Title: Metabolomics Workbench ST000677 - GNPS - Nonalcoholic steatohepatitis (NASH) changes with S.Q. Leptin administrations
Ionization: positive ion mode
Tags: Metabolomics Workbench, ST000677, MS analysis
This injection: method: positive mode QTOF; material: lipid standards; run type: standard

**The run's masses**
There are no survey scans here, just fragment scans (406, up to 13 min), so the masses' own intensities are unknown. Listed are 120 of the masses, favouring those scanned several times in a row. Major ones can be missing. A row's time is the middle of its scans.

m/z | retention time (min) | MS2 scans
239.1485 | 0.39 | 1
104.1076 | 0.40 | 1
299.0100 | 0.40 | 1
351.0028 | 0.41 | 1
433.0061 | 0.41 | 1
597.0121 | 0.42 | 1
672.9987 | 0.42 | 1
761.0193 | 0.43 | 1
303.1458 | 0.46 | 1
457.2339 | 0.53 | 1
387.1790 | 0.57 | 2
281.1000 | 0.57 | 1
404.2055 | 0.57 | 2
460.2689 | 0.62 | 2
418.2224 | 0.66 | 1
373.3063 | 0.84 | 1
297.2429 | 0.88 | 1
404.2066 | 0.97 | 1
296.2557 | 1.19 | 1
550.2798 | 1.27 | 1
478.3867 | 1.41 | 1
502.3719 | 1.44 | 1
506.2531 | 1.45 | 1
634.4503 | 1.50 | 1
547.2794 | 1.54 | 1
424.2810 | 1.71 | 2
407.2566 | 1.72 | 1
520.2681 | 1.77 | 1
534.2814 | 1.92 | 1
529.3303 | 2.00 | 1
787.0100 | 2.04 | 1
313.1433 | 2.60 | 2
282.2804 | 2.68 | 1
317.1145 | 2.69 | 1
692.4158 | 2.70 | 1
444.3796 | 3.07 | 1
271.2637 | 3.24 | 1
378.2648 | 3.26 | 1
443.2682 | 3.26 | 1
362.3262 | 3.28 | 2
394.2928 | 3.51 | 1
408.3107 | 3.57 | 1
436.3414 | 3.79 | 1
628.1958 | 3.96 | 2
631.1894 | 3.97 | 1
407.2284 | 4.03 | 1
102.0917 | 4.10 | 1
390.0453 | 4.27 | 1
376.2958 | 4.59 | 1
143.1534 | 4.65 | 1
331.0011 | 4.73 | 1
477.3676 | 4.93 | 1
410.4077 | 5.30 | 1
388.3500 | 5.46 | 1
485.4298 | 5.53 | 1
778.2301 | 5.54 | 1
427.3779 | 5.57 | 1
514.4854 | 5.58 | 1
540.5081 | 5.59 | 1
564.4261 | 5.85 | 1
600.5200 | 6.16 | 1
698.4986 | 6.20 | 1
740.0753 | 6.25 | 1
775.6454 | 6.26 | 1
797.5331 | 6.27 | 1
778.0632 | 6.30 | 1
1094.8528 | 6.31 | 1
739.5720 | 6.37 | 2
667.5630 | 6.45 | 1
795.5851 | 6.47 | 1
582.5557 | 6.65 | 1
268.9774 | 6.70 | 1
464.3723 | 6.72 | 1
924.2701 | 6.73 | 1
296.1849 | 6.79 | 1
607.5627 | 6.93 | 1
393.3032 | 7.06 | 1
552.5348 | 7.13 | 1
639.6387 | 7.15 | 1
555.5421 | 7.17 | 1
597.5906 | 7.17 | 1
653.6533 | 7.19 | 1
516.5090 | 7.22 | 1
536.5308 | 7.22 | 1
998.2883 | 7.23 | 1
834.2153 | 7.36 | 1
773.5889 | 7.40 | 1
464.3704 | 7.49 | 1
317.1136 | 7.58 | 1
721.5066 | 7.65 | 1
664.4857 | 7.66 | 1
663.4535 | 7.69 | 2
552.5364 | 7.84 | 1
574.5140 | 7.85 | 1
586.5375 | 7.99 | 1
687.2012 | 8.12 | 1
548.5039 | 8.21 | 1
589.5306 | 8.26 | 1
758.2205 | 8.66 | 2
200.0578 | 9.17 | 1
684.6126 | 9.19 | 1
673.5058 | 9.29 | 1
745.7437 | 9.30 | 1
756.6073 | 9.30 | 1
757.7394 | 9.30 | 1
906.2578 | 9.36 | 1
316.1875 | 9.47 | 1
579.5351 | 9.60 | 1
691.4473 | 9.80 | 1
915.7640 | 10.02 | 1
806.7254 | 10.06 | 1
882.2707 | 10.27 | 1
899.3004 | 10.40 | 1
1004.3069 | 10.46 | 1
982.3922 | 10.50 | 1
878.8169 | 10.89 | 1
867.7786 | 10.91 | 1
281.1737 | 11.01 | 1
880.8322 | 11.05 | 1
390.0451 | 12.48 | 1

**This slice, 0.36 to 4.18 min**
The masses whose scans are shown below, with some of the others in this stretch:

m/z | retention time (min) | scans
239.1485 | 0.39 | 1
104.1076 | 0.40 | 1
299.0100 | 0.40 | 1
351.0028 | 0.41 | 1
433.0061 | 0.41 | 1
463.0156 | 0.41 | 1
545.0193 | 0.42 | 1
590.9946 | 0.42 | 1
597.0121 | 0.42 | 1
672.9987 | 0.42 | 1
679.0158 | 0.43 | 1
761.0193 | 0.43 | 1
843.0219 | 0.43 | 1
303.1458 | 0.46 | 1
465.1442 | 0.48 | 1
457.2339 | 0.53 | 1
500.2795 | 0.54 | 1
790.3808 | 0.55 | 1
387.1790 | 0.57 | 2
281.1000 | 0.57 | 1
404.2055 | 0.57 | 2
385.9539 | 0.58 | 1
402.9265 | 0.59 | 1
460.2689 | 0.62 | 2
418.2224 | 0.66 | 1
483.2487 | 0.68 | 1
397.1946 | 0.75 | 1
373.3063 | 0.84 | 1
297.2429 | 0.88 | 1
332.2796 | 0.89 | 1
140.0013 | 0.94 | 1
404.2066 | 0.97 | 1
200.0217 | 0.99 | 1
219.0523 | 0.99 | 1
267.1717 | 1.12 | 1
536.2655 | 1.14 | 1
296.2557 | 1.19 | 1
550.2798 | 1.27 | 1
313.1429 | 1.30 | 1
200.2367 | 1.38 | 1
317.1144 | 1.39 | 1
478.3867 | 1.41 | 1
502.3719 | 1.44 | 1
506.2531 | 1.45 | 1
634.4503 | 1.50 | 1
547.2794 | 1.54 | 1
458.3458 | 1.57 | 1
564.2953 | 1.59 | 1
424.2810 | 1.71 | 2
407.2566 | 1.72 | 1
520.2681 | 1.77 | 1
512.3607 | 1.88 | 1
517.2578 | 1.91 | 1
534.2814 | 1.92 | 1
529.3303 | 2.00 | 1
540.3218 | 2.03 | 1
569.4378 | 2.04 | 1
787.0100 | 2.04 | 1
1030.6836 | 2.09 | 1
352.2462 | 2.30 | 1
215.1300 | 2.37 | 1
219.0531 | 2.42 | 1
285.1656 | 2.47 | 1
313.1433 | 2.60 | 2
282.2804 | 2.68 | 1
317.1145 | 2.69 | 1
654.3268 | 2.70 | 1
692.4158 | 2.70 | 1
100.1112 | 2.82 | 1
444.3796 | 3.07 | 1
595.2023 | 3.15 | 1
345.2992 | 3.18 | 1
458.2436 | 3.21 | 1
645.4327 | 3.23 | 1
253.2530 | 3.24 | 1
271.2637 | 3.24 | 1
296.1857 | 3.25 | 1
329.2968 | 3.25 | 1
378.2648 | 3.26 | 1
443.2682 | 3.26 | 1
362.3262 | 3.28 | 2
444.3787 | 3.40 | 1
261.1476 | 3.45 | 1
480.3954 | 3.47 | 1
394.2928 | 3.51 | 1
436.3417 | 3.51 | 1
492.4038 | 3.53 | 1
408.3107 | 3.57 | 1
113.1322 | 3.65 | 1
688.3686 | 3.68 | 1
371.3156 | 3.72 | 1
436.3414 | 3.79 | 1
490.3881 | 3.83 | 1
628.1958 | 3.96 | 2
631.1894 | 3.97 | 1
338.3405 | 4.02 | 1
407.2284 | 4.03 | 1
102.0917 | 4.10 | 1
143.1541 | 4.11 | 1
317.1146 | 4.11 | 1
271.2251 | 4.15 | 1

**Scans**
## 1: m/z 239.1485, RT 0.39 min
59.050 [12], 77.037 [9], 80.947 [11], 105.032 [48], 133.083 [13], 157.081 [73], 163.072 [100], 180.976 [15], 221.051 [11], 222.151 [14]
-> Tentative composition C10H23O6+. The call may need more than this one scan.

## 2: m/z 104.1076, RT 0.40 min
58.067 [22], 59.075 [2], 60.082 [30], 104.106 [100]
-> Tentative composition C5H14NO+. May be an in-source fragment.
Peak assignments:
60.082 C3H10N+ (C2H4O lost)
104.106 C5H14NO+ precursor

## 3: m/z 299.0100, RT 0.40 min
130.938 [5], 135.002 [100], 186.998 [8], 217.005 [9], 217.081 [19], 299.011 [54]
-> Ranked ion formulas (unconfirmed): C7H12N2O7PS+ 0.10.

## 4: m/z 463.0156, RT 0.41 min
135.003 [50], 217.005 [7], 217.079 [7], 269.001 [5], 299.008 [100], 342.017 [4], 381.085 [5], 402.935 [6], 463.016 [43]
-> Ranked ion formulas (unconfirmed): C11H17N2O14P2+ 0.18.

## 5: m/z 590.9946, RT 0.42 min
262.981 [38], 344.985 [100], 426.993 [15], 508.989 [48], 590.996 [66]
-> Likely inorganic or metal-containing ion.

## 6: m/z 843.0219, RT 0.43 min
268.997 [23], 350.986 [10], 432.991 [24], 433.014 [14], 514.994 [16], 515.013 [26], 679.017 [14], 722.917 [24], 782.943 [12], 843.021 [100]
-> Likely salt cluster ion: C20H30O20Na11+. This scan alone may not settle the call.

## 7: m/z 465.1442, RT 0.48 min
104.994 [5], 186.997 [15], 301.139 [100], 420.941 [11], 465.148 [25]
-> Ranked ion formulas (unconfirmed): C20H25N4O7S+ 0.40.

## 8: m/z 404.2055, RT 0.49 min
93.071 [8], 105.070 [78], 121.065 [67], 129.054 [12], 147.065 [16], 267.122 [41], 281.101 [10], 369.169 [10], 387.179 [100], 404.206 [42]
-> Ion C22H30NO6+, likely [M+NH4]+ of C22H26O6; structure open.
Peak assignments:
93.071 C7H9+
105.070 C8H9+
121.065 C8H9O+
129.054 C6H9O3+
147.065 C6H11O4+
267.122 C14H19O5+
281.101 C14H17O6+
369.169 C22H25O5+ (H2O + NH3 lost)
387.179 C22H27O6+ (NH3 lost)
404.206 C22H30NO6+ precursor
Structure candidates for C22H26O6 [M+NH4]+, most likely first:
Cc1ccc(C2OC3COC(c4ccc(C)cc4)OC3C(C(O)CO)O2)cc1, p=0.47
Cc1cccc(C2OC3COC(c4cccc(C)c4)OC3C(C(O)CO)O2)c1, p=0.06
Cc1ccccc1C1OC2COC(c3ccccc3C)OC2C(C(O)CO)O1, p=0.05
Cc1ccc(C2OCC(C3OC(c4ccc(C)cc4)OC3C(O)CO)O2)cc1, p=0.04
none of these, p=0.38

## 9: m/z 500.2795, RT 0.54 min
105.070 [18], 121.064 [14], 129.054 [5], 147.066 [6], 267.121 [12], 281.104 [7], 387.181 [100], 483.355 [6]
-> Fragments with one fitting formula: 105.070 C8H9+. Ranked ion formulas (unconfirmed): C25H43NO7P+ 0.10.

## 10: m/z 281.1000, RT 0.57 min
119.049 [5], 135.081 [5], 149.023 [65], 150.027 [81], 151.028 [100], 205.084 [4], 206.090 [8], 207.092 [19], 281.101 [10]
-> Fragments with one fitting formula: 135.081 C9H11O+.

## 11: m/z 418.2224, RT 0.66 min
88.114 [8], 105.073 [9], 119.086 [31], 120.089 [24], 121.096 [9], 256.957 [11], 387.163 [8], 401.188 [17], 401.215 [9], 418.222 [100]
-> Fragments with one fitting formula: 121.096 C4H13N2O2+, 119.086 C9H11+.

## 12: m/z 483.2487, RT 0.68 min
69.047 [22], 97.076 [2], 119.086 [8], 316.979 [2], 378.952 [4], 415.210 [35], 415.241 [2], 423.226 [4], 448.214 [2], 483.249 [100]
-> Neutral losses: C2H4O2 to 423.226. Fragments with one fitting formula: 119.086 C9H11+, 97.076 C5H9N2+.

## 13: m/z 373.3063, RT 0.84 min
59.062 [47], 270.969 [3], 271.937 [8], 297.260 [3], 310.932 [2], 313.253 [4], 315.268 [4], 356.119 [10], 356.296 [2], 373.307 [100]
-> Tentative composition C20H41N2O4+. This ion alone may not settle the call.

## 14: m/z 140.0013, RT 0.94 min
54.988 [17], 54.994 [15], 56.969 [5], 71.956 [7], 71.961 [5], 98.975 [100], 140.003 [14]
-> Likely inorganic or metal-containing ion.

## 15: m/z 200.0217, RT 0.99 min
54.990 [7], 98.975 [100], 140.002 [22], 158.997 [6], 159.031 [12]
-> Likely calcium adduct ion: CaC6H10NO4+.

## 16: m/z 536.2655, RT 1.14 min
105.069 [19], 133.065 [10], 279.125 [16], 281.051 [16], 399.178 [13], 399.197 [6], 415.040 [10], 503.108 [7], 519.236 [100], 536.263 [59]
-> Neutral losses: NH3 to 519.236. Ranked ion formulas (unconfirmed): C31H38NO7+ 0.27; C28H42NO7S+ 0.14.

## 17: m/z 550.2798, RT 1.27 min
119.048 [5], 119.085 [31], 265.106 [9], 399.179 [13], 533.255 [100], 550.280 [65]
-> Tentative composition C32H40NO7+.
Peak assignments:
119.048 C8H7O+
119.085 C9H11+
265.106 C14H17O5+
399.179 C23H27O6+
533.255 C32H37O7+ (NH3 lost)
550.280 C32H40NO7+ precursor

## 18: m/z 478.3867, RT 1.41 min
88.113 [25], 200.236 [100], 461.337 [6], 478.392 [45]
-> Fragments with one fitting formula: 88.113 C5H14N+. Ranked ion formulas (unconfirmed): C29H52NO4+ 0.46.

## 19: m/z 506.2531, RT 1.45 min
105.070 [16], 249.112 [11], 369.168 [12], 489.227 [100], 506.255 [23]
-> Tentative composition C30H36NO6+.
Peak assignments:
105.070 C8H9+
249.112 C14H17O4+
369.168 C22H25O5+
489.227 C30H33O6+ (NH3 lost)
506.255 C30H36NO6+ precursor

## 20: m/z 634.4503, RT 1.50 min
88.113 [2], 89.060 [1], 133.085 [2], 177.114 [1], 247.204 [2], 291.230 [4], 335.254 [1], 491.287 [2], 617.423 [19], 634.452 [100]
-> Tentatively Nonoxynol-9, CCCCCCCCCc1ccc(OCCOCCOCCOCCOCCOCCOCCOCCOCCO)cc1 (C33H60O10, [M+NH4]+). Likely class: Phenol ethers.
Peak assignments:
89.060 C4H9O2+
133.085 C6H13O3+
247.204 C17H27O+
291.230 C19H31O2+
491.287 C24H43O10+
617.423 C33H61O10+ (NH3 lost)
634.452 C33H64NO10+ precursor
Structure candidates for C33H60O10 [M+NH4]+, most likely first:
Nonoxynol-9, CCCCCCCCCc1ccc(OCCOCCOCCOCCOCCOCCOCCOCCOCCO)cc1, p=0.64
CCC(C)CCC(CC)c1ccc(OCCOCCOCCOCCOCCOCCOCCOCCOCCO)cc1, p=0.07
CCC(C)CC(C)(CC)c1ccc(OCCOCCOCCOCCOCCOCCOCCOCCOCCO)cc1, p=0.06
CCCCCCC(C)(C)c1ccc(OCCOCCOCCOCCOCCOCCOCCOCCOCCO)cc1, p=0.04
none of these, p=0.19

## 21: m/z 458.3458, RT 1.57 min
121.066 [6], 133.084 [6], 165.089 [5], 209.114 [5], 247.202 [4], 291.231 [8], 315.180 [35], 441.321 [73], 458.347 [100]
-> Ion C25H48NO6+, likely [M+NH4]+ of C25H44O6; structure open.
Peak assignments:
121.066 C8H9O+
165.089 C10H13O2+
315.180 C16H27O6+
441.321 C25H45O6+ (NH3 lost)
458.347 C25H48NO6+ precursor
Structure candidates for C25H44O6 [M+NH4]+, most likely first:
CCCCCCC(C)(C)c1ccc(OCCOCCOCCOCCOCCO)cc1, p=0.50
CCCCCCCCCc1ccc(OCCOCCOCCOCCOCCO)cc1, p=0.06
CCC(C)CCC(CC)c1ccc(OCCOCCOCCOCCOCCO)cc1, p=0.04
CCCCCC(C)(CC)c1ccc(OCCOCCOCCOCCOCCO)cc1, p=0.04
none of these, p=0.36

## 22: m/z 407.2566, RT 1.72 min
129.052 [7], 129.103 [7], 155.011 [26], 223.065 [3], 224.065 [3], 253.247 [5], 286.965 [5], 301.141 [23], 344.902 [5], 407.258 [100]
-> Fragments with one fitting formula: 129.103 C6H13N2O+.

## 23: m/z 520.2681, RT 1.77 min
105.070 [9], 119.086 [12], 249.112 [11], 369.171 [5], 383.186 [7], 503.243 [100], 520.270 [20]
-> Tentative composition C31H38NO6+.
Peak assignments:
105.070 C8H9+
119.086 C9H11+
249.112 C14H17O4+
383.186 C23H27O5+
503.243 C31H35O6+ (NH3 lost)
520.270 C31H38NO6+ precursor

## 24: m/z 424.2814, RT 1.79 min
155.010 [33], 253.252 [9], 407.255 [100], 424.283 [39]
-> Neutral losses: NH3 to 407.255. Ranked ion formulas (unconfirmed): C20H43NO6P+ 0.73; C25H39NNaO3+ 0.22. Assuming C20H43NO6P+: fragments: 407.255 C20H40O6P+, 253.252 C17H33O+, 155.010 C3H8O5P+.

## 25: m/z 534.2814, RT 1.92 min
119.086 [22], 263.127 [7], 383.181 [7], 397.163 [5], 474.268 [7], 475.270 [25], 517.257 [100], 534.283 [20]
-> Ranked ion formulas (unconfirmed): C27H40N3O8+ 0.60. Assuming C27H40N3O8+: fragment formulas: 517.257 C27H37N2O8+, 397.163 C18H25N2O8+, 383.181 C18H27N2O7+, 263.127 C15H19O4+, 119.086 C9H11+.

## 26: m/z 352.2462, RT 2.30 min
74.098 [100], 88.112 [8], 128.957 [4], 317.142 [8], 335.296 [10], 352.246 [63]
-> Composition C20H34NO4+; not identified further. This scan alone may not settle the call.

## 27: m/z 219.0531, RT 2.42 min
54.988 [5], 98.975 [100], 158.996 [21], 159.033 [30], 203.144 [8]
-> Neutral losses: C2H4O2 to 159.033. Ranked ion formulas (unconfirmed): C8H12ClN2O3+ 0.11.

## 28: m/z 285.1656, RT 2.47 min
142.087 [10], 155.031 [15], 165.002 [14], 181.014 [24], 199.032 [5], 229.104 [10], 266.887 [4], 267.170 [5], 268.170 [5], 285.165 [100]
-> Unknown.

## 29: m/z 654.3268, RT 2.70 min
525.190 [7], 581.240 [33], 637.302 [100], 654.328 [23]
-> Tentatively CC(C)(C)c1ccc(OP2(=O)OCC3(CO2)COP(=O)(Oc2ccc(C(C)(C)C)cc2C(C)(C)C)OC3)c(C(C)(C)C)c1 (C33H50O8P2, [M+NH4]+).
Peak assignments:
581.240 C29H43O8P2+ (C4H11N lost)
637.302 C33H51O8P2+ (NH3 lost)
654.328 C33H54NO8P2+ precursor
Structure candidates for C33H50O8P2 [M+NH4]+, most likely first:
CC(C)(C)c1ccc(OP2(=O)OCC3(CO2)COP(=O)(Oc2ccc(C(C)(C)C)cc2C(C)(C)C)OC3)c(C(C)(C)C)c1, p=0.62
none of these, p=0.38

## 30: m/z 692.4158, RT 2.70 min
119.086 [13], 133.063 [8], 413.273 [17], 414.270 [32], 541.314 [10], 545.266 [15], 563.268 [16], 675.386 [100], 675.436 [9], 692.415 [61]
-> Neutral losses: NH3 to 675.386. Fragments with one fitting formula: 119.086 C9H11+.

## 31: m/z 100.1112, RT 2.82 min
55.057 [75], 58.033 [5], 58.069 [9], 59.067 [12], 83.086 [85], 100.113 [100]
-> Tentative composition C6H14N+. May be an in-source fragment.

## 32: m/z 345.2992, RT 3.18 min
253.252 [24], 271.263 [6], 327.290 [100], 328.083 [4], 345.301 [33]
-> Composition C20H41O4+; not identified further.
Peak assignments:
253.252 C17H33O+ (C3H8O3 lost)
271.263 C17H35O2+ (C3H6O2 lost)
327.290 C20H39O3+ (H2O lost)
345.301 C20H41O4+ precursor

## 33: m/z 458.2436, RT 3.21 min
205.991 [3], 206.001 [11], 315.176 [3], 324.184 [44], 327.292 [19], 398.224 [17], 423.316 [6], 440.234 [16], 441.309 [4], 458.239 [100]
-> Neutral losses: H2O to 440.234, C2H4O2 to 398.224.

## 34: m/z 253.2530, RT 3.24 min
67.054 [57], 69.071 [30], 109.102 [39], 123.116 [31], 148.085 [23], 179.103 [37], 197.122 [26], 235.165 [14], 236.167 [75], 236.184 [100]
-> Tentative composition C17H33O+. May be an in-source fragment.

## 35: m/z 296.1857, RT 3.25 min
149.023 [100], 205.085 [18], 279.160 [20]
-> Likely Dibutyl phthalate, CCCCOC(=O)c1ccccc1C(=O)OCCCC or a close isomer (C16H22O4, [M+NH4]+). Likely class: Benzene and substituted derivatives.
Peak assignments:
149.023 C8H5O3+
279.160 C16H23O4+ (NH3 lost)
Structure candidates for C16H22O4 [M+NH4]+, most likely first:
Dibutyl phthalate, CCCCOC(=O)c1ccccc1C(=O)OCCCC, p=0.45
Diisobutyl phthalate, CC(C)COC(=O)c1ccccc1C(=O)OCC(C)C, p=0.03
none of these, p=0.52

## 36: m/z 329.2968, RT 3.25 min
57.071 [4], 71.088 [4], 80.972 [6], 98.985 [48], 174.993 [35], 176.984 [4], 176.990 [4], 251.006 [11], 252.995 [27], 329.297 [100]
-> Tentative composition C20H42OP+. This ion alone may not settle the call.

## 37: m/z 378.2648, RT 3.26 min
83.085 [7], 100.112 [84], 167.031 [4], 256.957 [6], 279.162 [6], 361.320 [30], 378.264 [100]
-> Fragments with one fitting formula: 100.112 C6H14N+, 83.085 C6H11+.

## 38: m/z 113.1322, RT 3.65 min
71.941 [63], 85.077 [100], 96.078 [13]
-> Tentative composition C8H17+.

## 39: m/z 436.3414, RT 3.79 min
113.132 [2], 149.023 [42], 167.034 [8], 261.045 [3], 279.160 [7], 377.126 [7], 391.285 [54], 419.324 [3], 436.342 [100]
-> Ion C26H46NO4+, likely [M+NH4]+ of C26H42O4; structure open. Likely class: Benzene and substituted derivatives.
Peak assignments:
113.132 C8H17+
149.023 C8H5O3+
167.034 C8H7O4+
279.160 C16H23O4+
391.285 C24H39O4+ (C2H7N lost)
436.342 C26H46NO4+ precursor

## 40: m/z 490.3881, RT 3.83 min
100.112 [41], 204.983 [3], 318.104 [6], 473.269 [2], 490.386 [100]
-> Ion C30H52NO4+, likely [M+H]+ of C30H51NO4; structure open. This scan alone may not settle the call.
Peak assignments:
100.112 C6H14N+
490.386 C30H52NO4+ precursor

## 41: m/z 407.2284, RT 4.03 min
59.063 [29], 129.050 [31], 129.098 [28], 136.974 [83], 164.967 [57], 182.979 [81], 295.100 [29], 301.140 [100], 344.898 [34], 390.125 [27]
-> Tentative composition C20H39O4S2+.

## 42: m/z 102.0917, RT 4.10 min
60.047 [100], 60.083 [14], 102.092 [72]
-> Tentative composition C5H12NO+.

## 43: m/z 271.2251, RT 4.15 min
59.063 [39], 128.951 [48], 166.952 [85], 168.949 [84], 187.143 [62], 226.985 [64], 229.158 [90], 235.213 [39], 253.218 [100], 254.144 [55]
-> Unknown.

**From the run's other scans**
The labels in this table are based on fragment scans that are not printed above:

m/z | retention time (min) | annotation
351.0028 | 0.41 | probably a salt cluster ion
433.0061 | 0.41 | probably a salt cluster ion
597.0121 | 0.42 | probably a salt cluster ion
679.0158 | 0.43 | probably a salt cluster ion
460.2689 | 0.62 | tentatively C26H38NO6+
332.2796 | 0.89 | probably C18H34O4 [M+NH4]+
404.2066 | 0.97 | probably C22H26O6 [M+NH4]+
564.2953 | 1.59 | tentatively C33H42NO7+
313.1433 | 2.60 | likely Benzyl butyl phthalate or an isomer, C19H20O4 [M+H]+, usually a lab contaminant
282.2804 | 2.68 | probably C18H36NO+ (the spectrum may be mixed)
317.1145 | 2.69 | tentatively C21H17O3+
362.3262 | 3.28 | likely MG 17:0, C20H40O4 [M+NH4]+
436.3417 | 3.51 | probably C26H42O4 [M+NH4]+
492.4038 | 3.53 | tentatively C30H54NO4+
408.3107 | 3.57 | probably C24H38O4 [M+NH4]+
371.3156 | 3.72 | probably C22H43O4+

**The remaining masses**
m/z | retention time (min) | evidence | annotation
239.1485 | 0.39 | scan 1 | tentatively C10H23O6+
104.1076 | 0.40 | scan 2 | tentatively C5H14NO+
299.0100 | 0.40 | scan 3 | unknown
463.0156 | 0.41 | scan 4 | unknown
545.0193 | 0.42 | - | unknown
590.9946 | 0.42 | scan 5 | probably an inorganic or metal-containing ion
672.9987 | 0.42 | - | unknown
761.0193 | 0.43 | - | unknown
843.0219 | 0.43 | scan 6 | probably a salt cluster ion
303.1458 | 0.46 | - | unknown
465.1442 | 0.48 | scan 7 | unknown
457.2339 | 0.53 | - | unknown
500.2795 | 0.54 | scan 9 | unknown
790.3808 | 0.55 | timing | probably [2M+NH4]+ of the molecule that gives 404.2055 (C22H26O6)
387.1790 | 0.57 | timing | probably [M+H]+ of the molecule that gives 404.2055 (C22H26O6)
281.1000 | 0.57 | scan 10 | unknown
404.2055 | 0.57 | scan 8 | probably C22H26O6 [M+NH4]+
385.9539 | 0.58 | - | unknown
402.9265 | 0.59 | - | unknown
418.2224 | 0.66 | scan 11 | unknown
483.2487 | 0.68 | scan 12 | unknown
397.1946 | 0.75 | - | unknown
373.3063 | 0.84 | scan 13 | tentatively C20H41N2O4+
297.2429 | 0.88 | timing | probably [M+H-H2O]+ of the molecule that gives 332.2796 (C18H34O4)
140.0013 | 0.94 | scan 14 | probably an inorganic or metal-containing ion
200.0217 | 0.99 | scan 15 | probably a calcium adduct ion
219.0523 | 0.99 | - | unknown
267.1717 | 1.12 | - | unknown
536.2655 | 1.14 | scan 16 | unknown
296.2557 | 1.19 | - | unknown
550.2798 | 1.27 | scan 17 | tentatively C32H40NO7+
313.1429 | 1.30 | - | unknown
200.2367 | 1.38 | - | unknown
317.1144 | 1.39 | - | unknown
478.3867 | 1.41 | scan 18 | unknown
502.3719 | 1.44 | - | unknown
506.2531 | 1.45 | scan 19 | tentatively C30H36NO6+
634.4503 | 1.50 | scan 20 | tentatively Nonoxynol-9, C33H60O10 [M+NH4]+, usually a lab contaminant
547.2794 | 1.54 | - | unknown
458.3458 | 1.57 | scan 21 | probably C25H44O6 [M+NH4]+
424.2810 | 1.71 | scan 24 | unknown
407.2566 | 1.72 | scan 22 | unknown
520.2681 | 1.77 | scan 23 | tentatively C31H38NO6+
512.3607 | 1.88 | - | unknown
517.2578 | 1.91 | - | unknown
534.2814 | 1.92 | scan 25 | unknown
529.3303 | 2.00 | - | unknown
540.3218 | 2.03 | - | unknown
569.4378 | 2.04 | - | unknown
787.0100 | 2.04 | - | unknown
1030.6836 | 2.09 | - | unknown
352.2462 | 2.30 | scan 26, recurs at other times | probably C20H34NO4+ (perhaps background, or a peak's tail)
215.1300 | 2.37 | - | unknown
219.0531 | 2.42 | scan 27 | unknown
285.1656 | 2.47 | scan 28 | unknown
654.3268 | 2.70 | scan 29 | tentatively CC(C)(C)c1ccc(OP2(=O)OCC3(CO2)COP(=O)(Oc2ccc(C(C)(C)C)cc2C(C)(C)C)OC3)c(C(C)(C)C)c1, C33H50O8P2 [M+NH4]+, usually a lab contaminant
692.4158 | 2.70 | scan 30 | unknown
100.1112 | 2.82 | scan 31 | tentatively C6H14N+
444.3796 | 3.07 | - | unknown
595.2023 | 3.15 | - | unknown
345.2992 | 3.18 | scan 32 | C20H41O4+
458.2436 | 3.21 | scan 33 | unknown
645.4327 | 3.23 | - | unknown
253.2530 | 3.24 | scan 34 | tentatively C17H33O+
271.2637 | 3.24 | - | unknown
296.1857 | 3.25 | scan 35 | likely Dibutyl phthalate or an isomer, C16H22O4 [M+NH4]+, usually a lab contaminant
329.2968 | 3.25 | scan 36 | tentatively C20H42OP+
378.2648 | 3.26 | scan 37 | unknown
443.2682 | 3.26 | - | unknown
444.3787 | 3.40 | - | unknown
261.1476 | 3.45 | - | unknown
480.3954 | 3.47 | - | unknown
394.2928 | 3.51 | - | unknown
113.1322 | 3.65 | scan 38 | tentatively C8H17+
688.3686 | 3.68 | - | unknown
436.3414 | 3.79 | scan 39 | probably C26H42O4 [M+NH4]+
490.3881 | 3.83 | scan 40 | probably C30H51NO4 [M+H]+
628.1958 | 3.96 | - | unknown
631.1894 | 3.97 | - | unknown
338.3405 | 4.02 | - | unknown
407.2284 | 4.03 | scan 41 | tentatively C20H39O4S2+
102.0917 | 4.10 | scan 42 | tentatively C5H12NO+
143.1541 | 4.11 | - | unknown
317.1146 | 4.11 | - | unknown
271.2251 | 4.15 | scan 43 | unknown

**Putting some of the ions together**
- At 0.57 min, 3 masses probably come from one molecule, C22H26O6: 404.2055 [M+NH4]+, 387.1790 [M+H]+ and 790.3808 [2M+NH4]+.
- At 0.89 min, 2 masses probably come from one molecule, C18H34O4: 332.2796 [M+NH4]+ and 297.2429 [M+H-H2O]+.